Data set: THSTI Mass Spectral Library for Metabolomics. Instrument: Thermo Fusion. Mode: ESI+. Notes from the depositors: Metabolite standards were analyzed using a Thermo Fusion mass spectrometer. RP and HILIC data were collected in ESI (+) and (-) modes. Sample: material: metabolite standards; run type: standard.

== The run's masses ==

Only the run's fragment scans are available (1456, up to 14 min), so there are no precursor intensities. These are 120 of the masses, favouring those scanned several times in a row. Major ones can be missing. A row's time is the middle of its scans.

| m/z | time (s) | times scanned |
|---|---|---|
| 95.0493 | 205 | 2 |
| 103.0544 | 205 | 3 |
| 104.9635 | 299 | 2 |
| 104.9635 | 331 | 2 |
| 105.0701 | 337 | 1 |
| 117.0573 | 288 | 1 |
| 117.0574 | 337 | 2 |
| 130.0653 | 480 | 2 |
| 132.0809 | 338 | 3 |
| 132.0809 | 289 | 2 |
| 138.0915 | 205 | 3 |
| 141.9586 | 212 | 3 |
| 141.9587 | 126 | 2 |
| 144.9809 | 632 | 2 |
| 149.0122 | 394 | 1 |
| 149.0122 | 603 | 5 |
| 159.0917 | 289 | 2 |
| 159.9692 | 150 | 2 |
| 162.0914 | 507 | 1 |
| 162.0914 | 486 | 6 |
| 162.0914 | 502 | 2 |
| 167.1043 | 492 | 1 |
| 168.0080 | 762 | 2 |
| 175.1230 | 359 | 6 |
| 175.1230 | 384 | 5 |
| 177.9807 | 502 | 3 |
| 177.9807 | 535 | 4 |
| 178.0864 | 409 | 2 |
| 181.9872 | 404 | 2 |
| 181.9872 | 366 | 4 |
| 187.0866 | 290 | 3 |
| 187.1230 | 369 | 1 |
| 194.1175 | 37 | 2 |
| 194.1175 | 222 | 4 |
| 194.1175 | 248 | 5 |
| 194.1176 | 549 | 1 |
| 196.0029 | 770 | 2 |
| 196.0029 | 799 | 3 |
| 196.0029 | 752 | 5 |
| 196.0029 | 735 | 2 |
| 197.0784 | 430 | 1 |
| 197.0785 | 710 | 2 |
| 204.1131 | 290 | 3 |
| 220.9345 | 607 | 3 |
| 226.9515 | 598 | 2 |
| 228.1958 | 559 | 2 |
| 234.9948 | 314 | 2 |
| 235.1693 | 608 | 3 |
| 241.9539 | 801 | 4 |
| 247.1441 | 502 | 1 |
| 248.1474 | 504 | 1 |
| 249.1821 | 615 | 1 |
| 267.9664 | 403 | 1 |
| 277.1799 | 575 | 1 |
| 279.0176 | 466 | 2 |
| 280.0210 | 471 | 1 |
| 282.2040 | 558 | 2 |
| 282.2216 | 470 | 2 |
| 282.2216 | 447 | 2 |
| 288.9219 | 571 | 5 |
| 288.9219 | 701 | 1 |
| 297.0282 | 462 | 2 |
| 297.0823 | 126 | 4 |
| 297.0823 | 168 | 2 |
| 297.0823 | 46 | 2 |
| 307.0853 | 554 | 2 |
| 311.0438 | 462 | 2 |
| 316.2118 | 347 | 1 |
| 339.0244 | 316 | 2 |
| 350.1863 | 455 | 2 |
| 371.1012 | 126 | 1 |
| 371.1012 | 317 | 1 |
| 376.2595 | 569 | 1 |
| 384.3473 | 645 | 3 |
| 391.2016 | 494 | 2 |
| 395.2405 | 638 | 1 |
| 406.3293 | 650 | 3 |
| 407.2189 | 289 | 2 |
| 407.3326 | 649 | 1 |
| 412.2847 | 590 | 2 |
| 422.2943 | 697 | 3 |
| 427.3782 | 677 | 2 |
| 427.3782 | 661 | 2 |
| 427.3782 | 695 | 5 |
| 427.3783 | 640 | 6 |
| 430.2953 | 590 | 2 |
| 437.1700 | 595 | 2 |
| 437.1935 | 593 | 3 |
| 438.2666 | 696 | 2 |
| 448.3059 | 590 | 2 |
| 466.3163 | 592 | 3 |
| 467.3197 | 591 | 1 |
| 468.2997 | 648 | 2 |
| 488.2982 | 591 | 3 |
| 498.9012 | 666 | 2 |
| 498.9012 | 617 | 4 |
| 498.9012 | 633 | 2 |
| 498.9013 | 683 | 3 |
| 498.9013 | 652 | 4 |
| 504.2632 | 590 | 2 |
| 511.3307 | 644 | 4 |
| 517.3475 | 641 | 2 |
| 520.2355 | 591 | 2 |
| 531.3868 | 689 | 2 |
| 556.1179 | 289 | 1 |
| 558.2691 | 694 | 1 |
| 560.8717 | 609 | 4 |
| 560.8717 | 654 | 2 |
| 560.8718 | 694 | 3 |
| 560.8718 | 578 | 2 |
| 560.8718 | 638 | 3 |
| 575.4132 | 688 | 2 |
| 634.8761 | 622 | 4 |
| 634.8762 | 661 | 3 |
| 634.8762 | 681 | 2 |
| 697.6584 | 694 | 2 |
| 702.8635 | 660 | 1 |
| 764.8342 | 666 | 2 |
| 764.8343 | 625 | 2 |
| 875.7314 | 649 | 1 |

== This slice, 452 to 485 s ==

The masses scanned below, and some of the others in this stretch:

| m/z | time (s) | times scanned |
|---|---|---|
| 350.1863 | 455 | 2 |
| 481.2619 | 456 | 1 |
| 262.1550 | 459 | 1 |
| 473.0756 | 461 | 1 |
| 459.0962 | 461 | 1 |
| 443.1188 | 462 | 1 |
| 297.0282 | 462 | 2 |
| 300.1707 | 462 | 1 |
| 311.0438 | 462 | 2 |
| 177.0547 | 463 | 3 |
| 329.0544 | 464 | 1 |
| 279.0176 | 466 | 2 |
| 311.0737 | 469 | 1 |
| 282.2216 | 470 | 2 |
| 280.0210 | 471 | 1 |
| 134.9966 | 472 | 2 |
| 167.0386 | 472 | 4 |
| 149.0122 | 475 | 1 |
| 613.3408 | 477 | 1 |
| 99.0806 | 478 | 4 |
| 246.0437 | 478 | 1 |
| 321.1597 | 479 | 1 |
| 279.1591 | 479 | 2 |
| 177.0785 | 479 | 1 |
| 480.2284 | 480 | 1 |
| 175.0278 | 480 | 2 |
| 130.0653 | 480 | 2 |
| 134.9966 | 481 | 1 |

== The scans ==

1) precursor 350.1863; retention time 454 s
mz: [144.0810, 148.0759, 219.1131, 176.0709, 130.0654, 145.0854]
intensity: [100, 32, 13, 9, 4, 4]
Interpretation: C21H24N3O2+; most likely C21H23N3O2 as [M+H]+. No structure assigned. Estimated probability 0.99.
Peak assignments: 219.1131 C12H15N2O2+ loss of C9H9N | 176.0709 C10H10NO2+ loss of C11H14N2 | 148.0759 C9H10NO+ | 144.0810 C10H10N+ | 130.0654 C9H8N+

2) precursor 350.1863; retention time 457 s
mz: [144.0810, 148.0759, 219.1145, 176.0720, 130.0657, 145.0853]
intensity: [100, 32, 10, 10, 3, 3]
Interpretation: C21H24N3O2+; most likely C21H23N3O2 as [M+H]+. No structure assigned. Estimated probability 0.99.
Peak assignments: 148.0759 C9H10NO+ | 144.0810 C10H10N+

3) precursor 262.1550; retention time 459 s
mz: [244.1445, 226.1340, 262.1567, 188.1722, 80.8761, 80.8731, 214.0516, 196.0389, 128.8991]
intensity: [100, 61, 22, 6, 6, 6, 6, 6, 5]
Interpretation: Ion formula probably C14H20N3O2+. Estimated probability 0.83.
Peak assignments: 262.1567 C14H20N3O2+ (precursor) | 244.1445 C14H18N3O+ loss of H2O | 226.1340 C14H16N3+ loss of 2 H2O

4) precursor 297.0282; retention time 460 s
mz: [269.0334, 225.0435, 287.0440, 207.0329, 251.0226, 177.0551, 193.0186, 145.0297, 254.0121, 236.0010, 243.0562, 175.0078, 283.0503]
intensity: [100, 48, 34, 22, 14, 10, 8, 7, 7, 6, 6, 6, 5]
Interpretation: Precursor loses CO to 269.0334, CH2O2 to 251.0226.

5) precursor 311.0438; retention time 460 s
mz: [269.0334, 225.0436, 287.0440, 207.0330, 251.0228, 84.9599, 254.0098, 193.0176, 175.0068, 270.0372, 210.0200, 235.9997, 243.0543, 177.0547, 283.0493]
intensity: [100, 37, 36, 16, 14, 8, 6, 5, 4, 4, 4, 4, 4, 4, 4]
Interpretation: Likely metal adduct ion. Estimated probability 0.79.

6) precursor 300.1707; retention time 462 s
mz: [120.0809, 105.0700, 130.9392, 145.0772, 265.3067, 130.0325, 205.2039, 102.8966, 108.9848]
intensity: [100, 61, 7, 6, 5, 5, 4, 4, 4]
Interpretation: C17H22N3O2+; most likely C17H21N3O2 as [M+H]+. No structure assigned. Estimated probability 0.88.
Peak assignments: 145.0772 C9H9N2+ loss of C8H13NO2 | 120.0809 C8H10N+ loss of C9H12N2O2 | 105.0700 C8H9+ loss of C9H13N3O2

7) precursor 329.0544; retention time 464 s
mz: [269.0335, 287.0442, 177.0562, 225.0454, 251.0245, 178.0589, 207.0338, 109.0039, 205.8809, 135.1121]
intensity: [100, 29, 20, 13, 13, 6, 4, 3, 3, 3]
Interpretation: Precursor loses C2H2O to 287.0442, C2H4O2 to 269.0335.

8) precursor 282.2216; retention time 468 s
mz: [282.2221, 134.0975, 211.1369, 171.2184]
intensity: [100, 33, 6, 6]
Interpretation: C20H28N+; most likely C20H27N as [M+H]+. No structure assigned. Estimated probability 0.90.
Peak assignments: 282.2221 C20H28N+ (precursor) | 211.1369 C15H17N+• | 134.0975 C9H12N+ loss of C11H16

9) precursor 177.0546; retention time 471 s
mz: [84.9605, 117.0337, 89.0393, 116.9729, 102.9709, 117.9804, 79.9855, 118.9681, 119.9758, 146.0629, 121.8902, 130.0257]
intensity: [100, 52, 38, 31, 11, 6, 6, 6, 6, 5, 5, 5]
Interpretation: C10H9O3+; most likely C10H8O3 as [M+H]+. No structure assigned. Much of the strong signal is not assigned to this ion.

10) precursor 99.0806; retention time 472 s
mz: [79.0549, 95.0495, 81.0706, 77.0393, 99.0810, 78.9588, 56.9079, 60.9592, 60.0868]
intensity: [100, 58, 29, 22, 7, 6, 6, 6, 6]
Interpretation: C6H11O+; most likely C6H10O as [M+H]+. No structure assigned.

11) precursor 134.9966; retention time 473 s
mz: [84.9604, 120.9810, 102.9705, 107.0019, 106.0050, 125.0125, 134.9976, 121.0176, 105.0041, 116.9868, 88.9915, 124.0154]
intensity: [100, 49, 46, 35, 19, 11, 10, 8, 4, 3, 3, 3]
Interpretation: Probably not a sample metabolite as such: calcium adduct ion, CaC2H7O4+. Estimated probability 0.91.

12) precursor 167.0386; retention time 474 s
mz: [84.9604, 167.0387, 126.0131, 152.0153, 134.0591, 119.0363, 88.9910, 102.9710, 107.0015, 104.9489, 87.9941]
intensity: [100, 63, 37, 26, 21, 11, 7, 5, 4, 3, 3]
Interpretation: Composition C6H7N4S+; not identified further.

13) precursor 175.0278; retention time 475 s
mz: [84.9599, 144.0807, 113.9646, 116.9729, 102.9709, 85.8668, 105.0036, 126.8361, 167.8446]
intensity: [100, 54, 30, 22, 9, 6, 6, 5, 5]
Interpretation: Likely inorganic or metal-containing ion. Estimated probability 0.80.

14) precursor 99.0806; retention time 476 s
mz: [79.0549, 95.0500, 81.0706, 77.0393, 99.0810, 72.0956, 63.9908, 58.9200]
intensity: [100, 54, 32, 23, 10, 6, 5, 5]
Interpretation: C6H11O+; most likely C6H10O as [M+H]+. No structure assigned.

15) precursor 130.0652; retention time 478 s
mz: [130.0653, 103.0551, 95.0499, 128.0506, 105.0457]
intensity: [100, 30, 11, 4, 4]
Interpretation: Composition C9H8N+; not identified further. Estimated probability 1.00.
Peak assignments: 130.0653 C9H8N+ (precursor) | 103.0551 C8H7+ loss of HCN

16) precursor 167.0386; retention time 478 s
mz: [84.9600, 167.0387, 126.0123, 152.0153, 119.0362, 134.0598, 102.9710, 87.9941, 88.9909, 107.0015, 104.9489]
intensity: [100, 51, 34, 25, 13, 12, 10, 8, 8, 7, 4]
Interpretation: Composition C6H7N4S+; not identified further.

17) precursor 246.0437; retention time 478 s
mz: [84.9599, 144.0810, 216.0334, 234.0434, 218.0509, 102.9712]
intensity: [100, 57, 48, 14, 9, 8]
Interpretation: Precursor loses CH2O to 216.0334.

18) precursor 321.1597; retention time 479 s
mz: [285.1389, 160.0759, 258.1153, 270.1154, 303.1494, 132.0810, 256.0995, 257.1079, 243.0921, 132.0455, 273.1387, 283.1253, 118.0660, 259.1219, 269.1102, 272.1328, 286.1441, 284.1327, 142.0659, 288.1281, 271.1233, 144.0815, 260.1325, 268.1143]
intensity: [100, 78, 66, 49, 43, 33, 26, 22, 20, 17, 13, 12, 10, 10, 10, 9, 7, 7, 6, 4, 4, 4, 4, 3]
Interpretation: [M+H]+ of C20H20N2O2; best candidate, uncertain: OCCc1c(-c2[nH]c3ccccc3c2CCO)[nH]c2ccccc12. Estimated probability 0.51.
Peak assignments: 303.1494 C20H19N2O+ loss of H2O | 285.1389 C20H17N2+ loss of 2 H2O | 273.1387 C19H17N2+ loss of CH4O2 | 270.1154 C19H14N2+• | 258.1153 C18H14N2+• | 257.1079 C18H13N2+ | 256.0995 C18H12N2+• | 243.0921 C17H11N2+ | 160.0759 C10H10NO+ loss of C10H11NO | 142.0659 C10H8N+ loss of C10H13NO2 | 132.0810 C9H10N+ loss of C11H11NO2 | 132.0455 C8H6NO+ loss of C12H15NO | 118.0660 C8H8N+
Ranked candidates for C20H20N2O2 [M+H]+: OCCc1c(-c2[nH]c3ccccc3c2CCO)[nH]c2ccccc12: 0.51 | CC(O)(c1[nH]c2ccccc2c1CCO)c1c[nH]c2ccccc12 (in silico): 0.03 | something else: 0.46

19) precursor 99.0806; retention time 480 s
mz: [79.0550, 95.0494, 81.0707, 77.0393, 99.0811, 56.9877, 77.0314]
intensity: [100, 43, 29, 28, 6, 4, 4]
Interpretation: C6H11O+; most likely C6H10O as [M+H]+. No structure assigned.

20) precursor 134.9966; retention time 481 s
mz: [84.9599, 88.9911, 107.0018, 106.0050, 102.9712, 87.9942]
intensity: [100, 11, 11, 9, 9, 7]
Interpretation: Probably not a sample metabolite as such: calcium adduct ion, CaC2H7O4+. Estimated probability 0.92.

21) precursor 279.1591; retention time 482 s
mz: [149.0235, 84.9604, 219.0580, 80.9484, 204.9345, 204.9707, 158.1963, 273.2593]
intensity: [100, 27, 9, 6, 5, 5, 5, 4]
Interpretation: C16H23O4+; most likely C16H22O4 as [M+H]+. No structure assigned. Estimated probability 0.99.
Peak assignments: 149.0235 C8H5O3+ loss of C8H18O

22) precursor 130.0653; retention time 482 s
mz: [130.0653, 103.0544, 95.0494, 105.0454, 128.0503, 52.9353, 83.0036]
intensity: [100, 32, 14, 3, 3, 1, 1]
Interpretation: Composition C9H8N+; not identified further. May be an in-source fragment. Estimated probability 1.00.
Peak assignments: 130.0653 C9H8N+ (precursor) | 103.0544 C8H7+ loss of HCN

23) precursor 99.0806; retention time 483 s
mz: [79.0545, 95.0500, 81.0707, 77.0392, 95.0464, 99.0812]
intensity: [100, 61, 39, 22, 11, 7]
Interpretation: C6H11O+; most likely C6H10O as [M+H]+. No structure assigned.

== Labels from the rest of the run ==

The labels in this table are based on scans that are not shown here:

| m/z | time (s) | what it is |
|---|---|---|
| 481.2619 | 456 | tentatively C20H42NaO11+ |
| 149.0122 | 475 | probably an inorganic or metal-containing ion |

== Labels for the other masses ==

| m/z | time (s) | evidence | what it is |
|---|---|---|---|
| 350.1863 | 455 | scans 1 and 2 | probably C21H23N3O2 [M+H]+ |
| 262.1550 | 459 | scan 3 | tentatively C14H20N3O2+ |
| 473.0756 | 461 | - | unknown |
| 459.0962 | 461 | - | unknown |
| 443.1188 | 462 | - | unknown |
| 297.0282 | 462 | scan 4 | unknown |
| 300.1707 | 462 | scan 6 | probably C17H21N3O2 [M+H]+ |
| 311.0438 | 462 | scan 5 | probably a metal adduct ion |
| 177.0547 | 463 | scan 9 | probably C10H8O3 [M+H]+ (the spectrum may be mixed) |
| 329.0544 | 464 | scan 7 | unknown |
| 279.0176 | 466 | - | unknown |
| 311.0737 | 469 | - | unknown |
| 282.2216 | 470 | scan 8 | probably C20H27N [M+H]+ |
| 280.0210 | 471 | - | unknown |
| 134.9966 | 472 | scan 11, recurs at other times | probably a calcium adduct ion (perhaps background, or a peak's tail) |
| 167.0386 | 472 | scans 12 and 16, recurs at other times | probably C6H7N4S+ (perhaps background, or a peak's tail) |
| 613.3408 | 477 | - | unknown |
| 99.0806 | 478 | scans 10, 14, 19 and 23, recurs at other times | probably C6H10O [M+H]+ (perhaps background, or a peak's tail) |
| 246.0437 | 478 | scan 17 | unknown |
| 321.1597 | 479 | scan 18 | tentatively OCCc1c(-c2[nH]c3ccccc3c2CCO)[nH]c2ccccc12, C20H20N2O2 [M+H]+ |
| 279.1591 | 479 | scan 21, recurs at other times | probably C16H22O4 [M+H]+ (perhaps background, or a peak's tail) |
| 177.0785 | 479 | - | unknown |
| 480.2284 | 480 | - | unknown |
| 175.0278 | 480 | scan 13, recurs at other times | probably an inorganic or metal-containing ion (perhaps background, or a peak's tail) |
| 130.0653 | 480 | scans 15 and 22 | C9H8N+ |
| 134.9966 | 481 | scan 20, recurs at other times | probably a calcium adduct ion (perhaps background, or a peak's tail) |